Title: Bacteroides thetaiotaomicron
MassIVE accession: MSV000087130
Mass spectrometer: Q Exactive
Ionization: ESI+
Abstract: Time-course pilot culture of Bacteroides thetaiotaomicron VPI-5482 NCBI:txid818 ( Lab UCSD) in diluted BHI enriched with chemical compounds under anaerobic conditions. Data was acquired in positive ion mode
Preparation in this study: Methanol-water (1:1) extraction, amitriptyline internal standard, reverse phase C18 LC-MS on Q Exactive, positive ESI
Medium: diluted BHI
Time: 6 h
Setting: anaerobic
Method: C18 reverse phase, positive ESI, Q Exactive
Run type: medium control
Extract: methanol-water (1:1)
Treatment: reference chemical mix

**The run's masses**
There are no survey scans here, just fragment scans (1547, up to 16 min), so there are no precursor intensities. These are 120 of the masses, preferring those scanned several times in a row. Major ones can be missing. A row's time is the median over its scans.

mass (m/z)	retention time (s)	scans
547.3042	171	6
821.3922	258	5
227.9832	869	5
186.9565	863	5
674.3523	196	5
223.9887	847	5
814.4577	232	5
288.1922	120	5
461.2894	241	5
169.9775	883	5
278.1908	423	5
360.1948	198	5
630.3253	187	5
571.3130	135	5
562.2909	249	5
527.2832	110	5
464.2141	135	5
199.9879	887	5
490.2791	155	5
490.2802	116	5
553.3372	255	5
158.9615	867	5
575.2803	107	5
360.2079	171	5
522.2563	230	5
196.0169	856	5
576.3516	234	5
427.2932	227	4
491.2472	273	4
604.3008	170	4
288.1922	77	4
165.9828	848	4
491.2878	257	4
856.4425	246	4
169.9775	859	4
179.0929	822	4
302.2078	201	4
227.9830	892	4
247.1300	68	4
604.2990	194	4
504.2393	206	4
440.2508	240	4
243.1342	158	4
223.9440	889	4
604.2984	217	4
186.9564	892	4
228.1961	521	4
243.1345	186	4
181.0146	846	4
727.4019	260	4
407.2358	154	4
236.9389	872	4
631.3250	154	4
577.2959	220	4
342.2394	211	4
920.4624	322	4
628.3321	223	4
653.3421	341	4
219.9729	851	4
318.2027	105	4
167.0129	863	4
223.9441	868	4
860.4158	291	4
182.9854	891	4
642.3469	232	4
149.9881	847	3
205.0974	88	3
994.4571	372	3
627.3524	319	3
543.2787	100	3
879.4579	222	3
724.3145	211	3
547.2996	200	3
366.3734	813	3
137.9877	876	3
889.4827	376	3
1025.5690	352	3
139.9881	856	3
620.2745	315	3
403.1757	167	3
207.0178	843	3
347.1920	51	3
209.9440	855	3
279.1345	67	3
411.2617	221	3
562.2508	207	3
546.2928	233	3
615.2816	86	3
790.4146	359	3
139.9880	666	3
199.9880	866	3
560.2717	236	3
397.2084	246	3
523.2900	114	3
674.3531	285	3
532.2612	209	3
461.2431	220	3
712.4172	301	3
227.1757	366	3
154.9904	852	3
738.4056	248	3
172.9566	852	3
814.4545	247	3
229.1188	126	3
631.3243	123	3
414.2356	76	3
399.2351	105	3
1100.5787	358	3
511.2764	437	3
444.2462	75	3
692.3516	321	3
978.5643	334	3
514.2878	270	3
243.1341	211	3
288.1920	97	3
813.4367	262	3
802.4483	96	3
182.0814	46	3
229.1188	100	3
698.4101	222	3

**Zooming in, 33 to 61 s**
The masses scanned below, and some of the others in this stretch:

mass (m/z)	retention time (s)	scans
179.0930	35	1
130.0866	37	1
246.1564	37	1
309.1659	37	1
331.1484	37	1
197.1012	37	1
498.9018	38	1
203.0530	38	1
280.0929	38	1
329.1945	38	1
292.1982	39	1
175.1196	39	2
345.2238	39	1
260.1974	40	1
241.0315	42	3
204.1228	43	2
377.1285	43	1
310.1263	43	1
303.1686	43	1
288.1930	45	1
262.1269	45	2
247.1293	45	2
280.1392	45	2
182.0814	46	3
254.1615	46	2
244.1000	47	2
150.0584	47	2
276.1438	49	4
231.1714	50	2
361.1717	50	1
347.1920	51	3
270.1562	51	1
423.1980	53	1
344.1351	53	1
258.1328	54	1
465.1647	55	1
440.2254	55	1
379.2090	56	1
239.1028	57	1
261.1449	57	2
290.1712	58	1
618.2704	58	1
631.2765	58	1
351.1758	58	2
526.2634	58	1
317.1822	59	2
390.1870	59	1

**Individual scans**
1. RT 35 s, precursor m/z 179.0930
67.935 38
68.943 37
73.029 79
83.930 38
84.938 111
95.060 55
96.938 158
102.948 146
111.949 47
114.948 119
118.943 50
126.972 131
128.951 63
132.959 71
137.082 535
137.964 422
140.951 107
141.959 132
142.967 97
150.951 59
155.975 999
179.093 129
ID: Likely inorganic or metal-containing ion.

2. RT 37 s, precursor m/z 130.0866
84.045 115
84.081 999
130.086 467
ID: [M+H]+ of C6H11NO2; best candidate, uncertain: Pipecolic acid, O=C(O)C1CCCCN1.
Annotated peaks: 130.086 C6H12NO2+ precursor; 84.081 C5H10N+ (loss of CH2O2); 84.045 C4H6NO+ (loss of C2H6O)
Possible structures for C6H11NO2 [M+H]+ (probability): Pipecolic acid, O=C(O)C1CCCCN1 0.69; not listed 0.31

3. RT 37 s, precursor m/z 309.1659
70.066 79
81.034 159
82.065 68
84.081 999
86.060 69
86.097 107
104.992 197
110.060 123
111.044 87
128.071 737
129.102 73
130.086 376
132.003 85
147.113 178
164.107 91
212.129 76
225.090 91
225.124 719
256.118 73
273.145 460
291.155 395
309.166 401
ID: C12H24N2O7, [M+H]+: fructosyl-lysine or an isomer (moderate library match). NC(CCCCNCC(=O)C(O)C(O)C(O)CO)C(=O)O.
Annotated peaks: 309.166 C12H25N2O7+ precursor; 291.155 C12H23N2O6+ (loss of H2O); 273.145 C12H21N2O5+ (loss of 2 H2O); 256.118 C12H18NO5+ (loss of 2 H2O + NH3); 225.124 C11H17N2O3+; 212.129 C11H18NO3+; 164.107 C10H14NO+; 147.113 C6H15N2O2+; 130.086 C6H12NO2+; 128.071 C6H10NO2+; 111.044 C6H7O2+; 110.060 C6H8NO+; 86.097 C5H12N+; 84.081 C5H10N+; 82.065 C5H8N+; 81.034 C5H5O+

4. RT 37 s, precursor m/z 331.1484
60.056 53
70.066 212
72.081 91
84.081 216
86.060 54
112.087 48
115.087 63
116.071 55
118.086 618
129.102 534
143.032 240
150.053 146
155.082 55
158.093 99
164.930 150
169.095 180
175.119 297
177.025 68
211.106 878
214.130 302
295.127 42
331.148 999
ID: Elutes with scan 3, and together they fit one molecule, C12H24N2O7, as [M+H]+ there and [M+Na]+ here. The ion is then C12H24N2NaO7+.
Annotated peaks: 331.148 C12H24N2NaO7+ precursor; 211.106 C8H16N2NaO3+; 169.095 C6H14N2NaO2+; 155.082 C7H11N2O2+; 150.053 C6H9NNaO2+; 143.032 C4H8NaO4+; 129.102 C6H13N2O+; 118.086 C5H12NO2+; 116.071 C5H10NO2+; 115.087 C5H11N2O+; 86.060 C4H8NO+; 84.081 C5H10N+; 72.081 C4H10N+; 70.066 C4H8N+

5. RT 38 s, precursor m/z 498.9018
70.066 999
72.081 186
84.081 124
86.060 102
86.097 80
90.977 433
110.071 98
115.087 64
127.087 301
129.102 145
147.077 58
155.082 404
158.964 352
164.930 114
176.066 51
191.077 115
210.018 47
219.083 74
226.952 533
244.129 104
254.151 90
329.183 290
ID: Likely salt cluster ion. This scan alone may not settle the call.

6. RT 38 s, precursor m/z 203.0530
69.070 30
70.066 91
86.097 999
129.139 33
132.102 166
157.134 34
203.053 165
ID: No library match. No confident formula.

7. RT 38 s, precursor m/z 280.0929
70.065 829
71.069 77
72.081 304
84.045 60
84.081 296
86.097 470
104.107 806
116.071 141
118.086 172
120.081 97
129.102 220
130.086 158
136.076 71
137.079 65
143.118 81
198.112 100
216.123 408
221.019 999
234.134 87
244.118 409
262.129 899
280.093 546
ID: [M+Na]+ of C8H20NO6P; best candidate, uncertain: Glycero-3-phosphocholine, C[N+](C)(C)CCOP(=O)([O-])OCC(O)CO. Class: Glycerophospholipids.
Annotated peaks: 280.093 C8H20NNaO6P+ precursor; 221.019 C5H11NaO6P+ (loss of C3H9N); 136.076 C8H10NO+; 130.086 C6H12NO2+; 120.081 C8H10N+; 118.086 C5H12NO2+; 116.071 C5H10NO2+; 104.107 C5H14NO+; 86.097 C5H12N+; 84.081 C5H10N+; 84.045 C4H6NO+; 72.081 C4H10N+; 70.065 C4H8N+
Possible structures for C8H20NO6P [M+Na]+ (probability): Glycero-3-phosphocholine, C[N+](C)(C)CCOP(=O)([O-])OCC(O)CO 0.68; beta-glycerylphosphocholine, C[N+](C)(C)CCOP(=O)([O-])OC(CO)CO 0.08; not listed 0.24

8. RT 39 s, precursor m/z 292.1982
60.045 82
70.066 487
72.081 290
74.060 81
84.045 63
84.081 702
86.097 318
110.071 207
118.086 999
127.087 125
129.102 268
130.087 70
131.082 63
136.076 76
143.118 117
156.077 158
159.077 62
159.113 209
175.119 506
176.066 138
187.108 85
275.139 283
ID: Tentative composition C11H26N5O4+. Another ion of the same compound would help confirm this.
Annotated peaks: 187.108 C8H15N2O3+; 176.066 C5H10N3O4+; 175.119 C6H15N4O2+; 159.113 C7H15N2O2+; 159.077 C6H11N2O3+; 156.077 C6H10N3O2+; 143.118 C7H15N2O+; 136.076 C8H10NO+; 131.082 C5H11N2O2+; 130.087 C6H12NO2+; 129.102 C6H13N2O+; 127.087 C6H11N2O+; 118.086 C5H12NO2+; 110.071 C5H8N3+; 86.097 C5H12N+; 84.081 C5H10N+; 84.045 C4H6NO+; 74.060 C3H8NO+; 72.081 C4H10N+; 70.066 C4H8N+; 60.045 C2H6NO+

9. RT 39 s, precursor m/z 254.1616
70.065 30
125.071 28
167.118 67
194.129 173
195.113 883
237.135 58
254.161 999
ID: [M+H]+ of C11H19N5O2; a weak lead is Verpacamide A, NC(N)=NCCCC1NC(=O)C2CCCN2C1=O or something close to it. Class: Carboxylic acids and derivatives.
Annotated peaks: 254.161 C11H20N5O2+ precursor; 237.135 C11H17N4O2+ (loss of NH3); 195.113 C10H15N2O2+ (loss of CH5N3); 194.129 C10H16N3O+ (loss of CH4N2O); 167.118 C9H15N2O+ (loss of C2H5N3O)

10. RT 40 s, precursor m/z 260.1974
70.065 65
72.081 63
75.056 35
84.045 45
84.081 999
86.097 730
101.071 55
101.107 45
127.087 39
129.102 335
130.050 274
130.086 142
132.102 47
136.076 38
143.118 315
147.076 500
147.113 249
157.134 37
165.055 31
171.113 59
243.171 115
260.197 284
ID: Likely formula C12H25N3O3 ([M+H]+, ion C12H26N3O3+). Class: Carboxylic acids and derivatives.
Annotated peaks: 260.197 C12H26N3O3+ precursor; 243.171 C12H23N2O3+ (loss of NH3); 171.113 C8H15N2O2+ (loss of C4H11NO); 147.113 C6H15N2O2+; 147.076 C5H11N2O3+; 143.118 C7H15N2O+; 132.102 C6H14NO2+; 130.086 C6H12NO2+; 130.050 C5H8NO3+; 129.102 C6H13N2O+; 101.107 C5H13N2+; 101.071 C4H9N2O+; 86.097 C5H12N+; 84.081 C5H10N+; 84.045 C4H6NO+; 72.081 C4H10N+; 70.065 C4H8N+
Possible structures for C12H25N3O3 [M+H]+ (probability): Lysyl-Isoleucine, CCC(C)C(NC(=O)C(N)CCCCN)C(=O)O 0.09; isoleucyl-lysine, CCC(C)C(N)C(=O)NC(CCCCN)C(=O)O 0.05; H-Lys-Leu-OH, CC(C)CC(NC(=O)C(N)CCCCN)C(=O)O 0.05; 6-amino-2-(2-aminohexanoylamino)hexanoic acid, CCCCC(N)C(=O)NC(CCCCN)C(=O)O 0.03; not listed 0.78

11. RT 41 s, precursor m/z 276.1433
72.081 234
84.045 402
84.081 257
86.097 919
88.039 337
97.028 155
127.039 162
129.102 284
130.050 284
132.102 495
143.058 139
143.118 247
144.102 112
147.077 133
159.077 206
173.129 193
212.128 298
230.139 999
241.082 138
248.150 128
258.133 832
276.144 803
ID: Comes out with scan 9, and the two masses fit one molecule, C11H19N5O2, as [M+H]+ there and [M+Na]+ here. The ion is then C11H19N5NaO2+.
Annotated peaks: 276.144 C11H19N5NaO2+ precursor; 258.133 C11H17N5NaO+ (loss of H2O); 173.129 C8H17N2O2+; 159.077 C7H10N3Na+•; 144.102 C7H14NO2+; 143.118 C7H15N2O+; 143.058 C7H8N2Na+; 132.102 C6H14NO2+; 130.050 C6H7N2Na+•; 129.102 C6H13N2O+; 127.039 C7H6NNa+•; 97.028 C5H5O2+; 88.039 C3H6NO2+; 86.097 C5H12N+; 84.081 C5H10N+; 84.045 C4H6NO+; 72.081 C4H10N+

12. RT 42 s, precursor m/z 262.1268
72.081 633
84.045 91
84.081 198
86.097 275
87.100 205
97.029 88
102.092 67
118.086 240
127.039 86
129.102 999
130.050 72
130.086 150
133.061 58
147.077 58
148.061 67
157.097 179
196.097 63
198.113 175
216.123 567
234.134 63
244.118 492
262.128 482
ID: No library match. No confident formula. Low-mass fragments fit 157.097 C7H13N2O2+, 148.061 C5H10NO4+, 130.086 C6H12NO2+, 129.102 C6H13N2O+, 127.039 C6H7O3+, 118.086 C5H12NO2+, 102.092 C5H12NO+, 97.029 C5H5O2+, 86.097 C5H12N+, 84.081 C5H10N+, 84.045 C4H6NO+, 72.081 C4H10N+.

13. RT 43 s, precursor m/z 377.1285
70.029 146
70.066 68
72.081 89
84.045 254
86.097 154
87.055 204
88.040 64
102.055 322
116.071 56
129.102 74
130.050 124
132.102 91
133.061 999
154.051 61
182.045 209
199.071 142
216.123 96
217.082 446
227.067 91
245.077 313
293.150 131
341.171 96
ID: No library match. No confident formula. Low-mass fragments fit 154.051 C7H8NO3+, 132.102 C6H14NO2+, 130.050 C5H8NO3+, 129.102 C6H13N2O+, 116.071 C5H10NO2+, 102.055 C4H8NO2+, 88.040 C3H6NO2+, 87.055 C3H7N2O+, 86.097 C5H12N+, 84.045 C4H6NO+, 72.081 C4H10N+, 70.066 C4H8N+, 70.029 C3H4NO+.

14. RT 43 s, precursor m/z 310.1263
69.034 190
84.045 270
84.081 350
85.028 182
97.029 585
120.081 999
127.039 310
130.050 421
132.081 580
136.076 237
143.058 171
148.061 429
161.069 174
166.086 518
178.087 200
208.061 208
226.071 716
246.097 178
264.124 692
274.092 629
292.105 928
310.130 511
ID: Tentative composition C15H20NO6+.
Annotated peaks: 310.130 C15H20NO6+ precursor; 264.124 C14H18NO4+ (loss of CH2O2); 246.097 C10H16NO6+ (loss of C5H4); 226.071 C10H12NO5+ (loss of C5H8O); 208.061 C10H10NO4+; 178.087 C10H12NO2+; 166.086 C9H12NO2+; 148.061 C5H10NO4+; 136.076 C8H10NO+; 132.081 C9H10N+; 130.050 C5H8NO3+; 127.039 C6H7O3+; 120.081 C8H10N+; 97.029 C5H5O2+; 85.028 C4H5O2+; 84.081 C5H10N+; 84.045 C4H6NO+; 69.034 C4H5O+

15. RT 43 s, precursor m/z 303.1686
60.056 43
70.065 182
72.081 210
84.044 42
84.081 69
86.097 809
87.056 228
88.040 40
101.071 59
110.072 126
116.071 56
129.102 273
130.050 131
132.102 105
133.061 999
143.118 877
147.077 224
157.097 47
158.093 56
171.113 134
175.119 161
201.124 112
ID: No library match. Tentative formulas, best first: C10H28N2O6P+ 0.09. Low-mass fragments fit 158.093 C6H12N3O2+, 147.077 C5H11N2O3+, 143.118 C7H15N2O+, 132.102 C6H14NO2+, 130.050 C5H8NO3+, 129.102 C6H13N2O+, 116.071 C5H10NO2+, 110.072 C5H8N3+, 101.071 C4H9N2O+, 87.056 C3H7N2O+, 86.097 C5H12N+, 84.081 C5H10N+, 72.081 C4H10N+, 70.065 C4H8N+.

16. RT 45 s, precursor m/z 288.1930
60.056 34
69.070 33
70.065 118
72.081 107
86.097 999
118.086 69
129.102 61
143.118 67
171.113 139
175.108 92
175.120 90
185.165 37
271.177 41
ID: [M+H]+ of C13H25N3O4; a weak lead is Ile-Gly-Val, CCC(C)C(N)C(=O)NCC(=O)NC(C(=O)O)C(C)C or something close to it. Class: Polypeptides.
Annotated peaks: 175.108 C7H15N2O3+; 171.113 C8H15N2O2+; 143.118 C7H15N2O+; 129.102 C6H13N2O+; 118.086 C5H12NO2+; 86.097 C5H12N+; 72.081 C4H10N+; 70.065 C4H8N+

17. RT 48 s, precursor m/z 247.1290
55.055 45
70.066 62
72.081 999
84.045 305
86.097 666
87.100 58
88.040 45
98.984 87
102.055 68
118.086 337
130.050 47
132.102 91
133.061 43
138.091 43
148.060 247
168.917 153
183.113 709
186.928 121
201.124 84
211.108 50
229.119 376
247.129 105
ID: [M+H]+ of C10H18N2O5; a weak lead is H-glu-val-oh, CC(C)C(NC(=O)C(N)CCC(=O)O)C(=O)O or something close to it. Class: Carboxylic acids and derivatives.
Annotated peaks: 247.129 C10H19N2O5+ precursor; 229.119 C10H17N2O4+ (loss of H2O); 211.108 C10H15N2O3+ (loss of 2 H2O); 201.124 C9H17N2O3+ (loss of CH2O2); 183.113 C9H15N2O2+ (loss of CH2O2 + H2O); 148.060 C5H10NO4+ (loss of C5H9NO); 138.091 C8H12NO+; 133.061 C4H9N2O3+; 132.102 C6H14NO2+; 130.050 C5H8NO3+; 118.086 C5H12NO2+; 102.055 C4H8NO2+; 88.040 C3H6NO2+; 86.097 C5H12N+; 84.045 C4H6NO+; 72.081 C4H10N+; 70.066 C4H8N+; 55.055 C4H7+
Possible structures for C10H18N2O5 [M+H]+ (probability): H-glu-val-oh, CC(C)C(NC(=O)C(N)CCC(=O)O)C(=O)O 0.42; gamma-glutamylvaline, CC(C)C(NC(=O)CCC(N)C(=O)O)C(=O)O 0.11; not listed 0.47

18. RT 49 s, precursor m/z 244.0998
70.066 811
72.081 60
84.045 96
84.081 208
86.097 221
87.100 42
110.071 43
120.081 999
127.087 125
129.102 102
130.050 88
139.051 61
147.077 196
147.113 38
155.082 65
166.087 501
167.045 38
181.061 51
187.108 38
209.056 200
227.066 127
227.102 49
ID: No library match. Tentative formulas, best first: C11H18NO3S+ 0.22. Low-mass fragments fit 166.087 C9H12NO2+, 130.050 C5H8NO3+, 120.081 C8H10N+, 86.097 C5H12N+, 84.081 C5H10N+, 84.045 C4H6NO+, 72.081 C4H10N+, 70.066 C4H8N+.

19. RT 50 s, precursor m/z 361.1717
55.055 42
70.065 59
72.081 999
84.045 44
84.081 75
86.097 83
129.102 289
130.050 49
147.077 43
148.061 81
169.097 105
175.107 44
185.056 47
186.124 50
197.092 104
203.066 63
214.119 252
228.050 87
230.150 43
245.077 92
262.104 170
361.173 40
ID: [M+H]+ of C14H24N4O7; a weak lead is Val-Asn-Glu, CC(C)C(N)C(=O)NC(CC(N)=O)C(=O)NC(CCC(=O)O)C(=O)O or something close to it.
Annotated peaks: 361.173 C14H25N4O7+ precursor; 262.104 C9H16N3O6+ (loss of C5H9NO); 245.077 C9H13N2O6+; 230.150 C10H20N3O3+; 228.050 C9H10NO6+; 214.119 C9H16N3O3+; 203.066 C7H11N2O5+; 197.092 C9H13N2O3+; 186.124 C8H16N3O2+; 185.056 C7H9N2O4+; 175.107 C7H15N2O3+; 169.097 C8H13N2O2+; 148.061 C5H10NO4+; 147.077 C5H11N2O3+; 130.050 C5H8NO3+; 129.102 C6H13N2O+; 86.097 C5H12N+; 84.081 C5H10N+; 84.045 C4H6NO+; 72.081 C4H10N+; 70.065 C4H8N+; 55.055 C4H7+

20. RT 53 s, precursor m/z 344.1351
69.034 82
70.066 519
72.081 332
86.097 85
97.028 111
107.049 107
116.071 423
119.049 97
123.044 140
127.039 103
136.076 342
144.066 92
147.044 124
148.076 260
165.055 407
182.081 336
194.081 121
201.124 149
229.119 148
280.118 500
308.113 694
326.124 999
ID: [M+H]+ of C15H21NO8; a weak lead is N-Fructosyl tyrosine, O=C(O)C(Cc1ccc(O)cc1)NCC1(O)OC(CO)C(O)C1O or something close to it. Class: Carboxylic acids and derivatives.
Annotated peaks: 326.124 C15H20NO7+ (loss of H2O); 308.113 C15H18NO6+ (loss of 2 H2O); 280.118 C14H18NO5+ (loss of CH2O2 + H2O); 194.081 C10H12NO3+; 182.081 C9H12NO3+; 165.055 C9H9O3+; 148.076 C9H10NO+; 147.044 C9H7O2+; 144.066 C6H10NO3+; 136.076 C8H10NO+; 127.039 C6H7O3+; 123.044 C7H7O2+; 119.049 C8H7O+; 116.071 C5H10NO2+; 107.049 C7H7O+; 97.028 C5H5O2+; 86.097 C5H12N+; 72.081 C4H10N+; 70.066 C4H8N+; 69.034 C4H5O+
Possible structures for C15H21NO8 [M+H]+ (probability): N-Fructosyl tyrosine, O=C(O)C(Cc1ccc(O)cc1)NCC1(O)OC(CO)C(O)C1O 0.13; N-(1-deoxy-fructopyranos-1-yl)-tyrosine betaine, O=C(O)C(Cc1ccc(O)cc1)NCC1(O)OCC(O)C(O)C1O 0.06; O=C(O)C(Cc1ccc(O)cc1)NC1(CO)OC(CO)C(O)C1O 0.05; O=C(O)C(Cc1ccc(O)cc1)NCC(=O)C(O)C(O)C(O)CO 0.03; not listed 0.73

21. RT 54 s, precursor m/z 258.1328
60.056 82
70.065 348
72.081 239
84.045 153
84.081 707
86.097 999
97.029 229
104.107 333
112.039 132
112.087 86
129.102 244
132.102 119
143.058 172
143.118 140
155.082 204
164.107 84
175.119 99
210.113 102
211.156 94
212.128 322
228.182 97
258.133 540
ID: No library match. No confident formula. Neutral losses: CH2O2 to 212.128. Low-mass fragments fit 164.107 C10H14NO+, 132.102 C6H14NO2+, 129.102 C6H13N2O+, 112.087 C5H10N3+, 112.039 C5H6NO2+, 104.107 C5H14NO+, 97.029 C5H5O2+, 86.097 C5H12N+, 84.081 C5H10N+, 84.045 C4H6NO+, 72.081 C4H10N+, 70.065 C4H8N+.

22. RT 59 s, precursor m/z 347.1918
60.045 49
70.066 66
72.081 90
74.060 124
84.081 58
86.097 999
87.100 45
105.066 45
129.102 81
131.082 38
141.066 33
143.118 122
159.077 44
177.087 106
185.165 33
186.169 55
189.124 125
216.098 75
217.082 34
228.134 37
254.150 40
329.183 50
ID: Likely formula C14H26N4O6 ([M+H]+, ion C14H27N4O6+). Class: Polypeptides.
Annotated peaks: 329.183 C14H25N4O5+ (loss of H2O); 254.150 C12H20N3O3+ (loss of C2H7NO3); 216.098 C8H14N3O4+; 189.124 C8H17N2O3+; 177.087 C6H13N2O4+; 159.077 C6H11N2O3+; 143.118 C7H15N2O+; 129.102 C6H13N2O+; 105.066 C3H9N2O2+; 86.097 C5H12N+; 84.081 C5H10N+; 74.060 C3H8NO+; 72.081 C4H10N+; 70.066 C4H8N+; 60.045 C2H6NO+

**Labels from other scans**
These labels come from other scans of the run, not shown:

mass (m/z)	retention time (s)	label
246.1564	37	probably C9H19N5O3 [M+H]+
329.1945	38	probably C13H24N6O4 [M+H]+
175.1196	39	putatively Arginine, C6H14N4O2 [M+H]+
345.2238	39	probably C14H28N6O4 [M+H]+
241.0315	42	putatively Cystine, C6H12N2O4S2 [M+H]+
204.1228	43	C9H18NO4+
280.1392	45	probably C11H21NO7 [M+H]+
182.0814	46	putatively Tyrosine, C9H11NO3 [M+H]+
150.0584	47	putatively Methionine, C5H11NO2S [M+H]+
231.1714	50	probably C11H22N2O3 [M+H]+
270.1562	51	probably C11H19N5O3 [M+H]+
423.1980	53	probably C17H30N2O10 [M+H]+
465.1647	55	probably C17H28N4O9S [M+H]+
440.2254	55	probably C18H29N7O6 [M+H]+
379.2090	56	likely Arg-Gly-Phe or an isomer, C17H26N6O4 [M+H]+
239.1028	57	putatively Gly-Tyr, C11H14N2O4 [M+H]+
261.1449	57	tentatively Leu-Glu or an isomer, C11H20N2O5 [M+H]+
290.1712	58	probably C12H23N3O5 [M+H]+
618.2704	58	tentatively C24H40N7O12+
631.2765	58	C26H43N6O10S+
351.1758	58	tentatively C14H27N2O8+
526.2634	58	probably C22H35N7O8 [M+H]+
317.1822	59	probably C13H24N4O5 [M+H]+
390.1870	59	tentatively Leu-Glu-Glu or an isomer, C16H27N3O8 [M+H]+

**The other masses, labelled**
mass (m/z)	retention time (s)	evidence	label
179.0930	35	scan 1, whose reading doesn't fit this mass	unassigned
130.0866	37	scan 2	tentatively Pipecolic acid, C6H11NO2 [M+H]+
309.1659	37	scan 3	tentatively fructosyl-lysine or an isomer, C12H24N2O7 [M+H]+
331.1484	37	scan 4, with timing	probably [M+Na]+ of the molecule that gives 309.1659 (tentatively fructosyl-lysine or an isomer)
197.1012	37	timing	probably [M+Na]+ of the molecule that gives 175.1196 (putatively Arginine)
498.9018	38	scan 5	probably a salt cluster ion
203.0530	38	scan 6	unassigned
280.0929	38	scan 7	tentatively Glycero-3-phosphocholine, C8H20NO6P [M+Na]+
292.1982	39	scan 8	tentatively C11H26N5O4+
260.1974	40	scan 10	probably C12H25N3O3 [M+H]+
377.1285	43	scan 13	unassigned
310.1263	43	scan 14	tentatively C15H20NO6+
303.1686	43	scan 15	unassigned
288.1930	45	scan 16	tentatively Ile-Gly-Val or an isomer, C13H25N3O4 [M+H]+
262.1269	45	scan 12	unassigned
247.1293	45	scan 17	tentatively H-glu-val-oh or an isomer, C10H18N2O5 [M+H]+
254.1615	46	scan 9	tentatively Verpacamide A or an isomer, C11H19N5O2 [M+H]+
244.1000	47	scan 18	unassigned
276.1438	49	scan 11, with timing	probably [M+Na]+ of the molecule that gives 254.1615 (tentatively Verpacamide A or an isomer)
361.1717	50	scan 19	tentatively Val-Asn-Glu or an isomer, C14H24N4O7 [M+H]+
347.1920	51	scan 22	probably C14H26N4O6 [M+H]+
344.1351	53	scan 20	tentatively N-Fructosyl tyrosine or an isomer, C15H21NO8 [M+H]+
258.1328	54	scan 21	unassigned

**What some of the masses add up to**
- At 37 s, 2 masses probably come from one molecule, tentatively fructosyl-lysine or an isomer (C12H24N2O7): 309.1659 [M+H]+ and 331.1484 [M+Na]+.
- At 39 s, 2 masses probably come from one molecule, putatively Arginine (C6H14N4O2): 175.1196 [M+H]+ and 197.1012 [M+Na]+.
- At 46 s, 2 masses probably come from one molecule, tentatively Verpacamide A or an isomer (C11H19N5O2): 254.1615 [M+H]+ and 276.1438 [M+Na]+.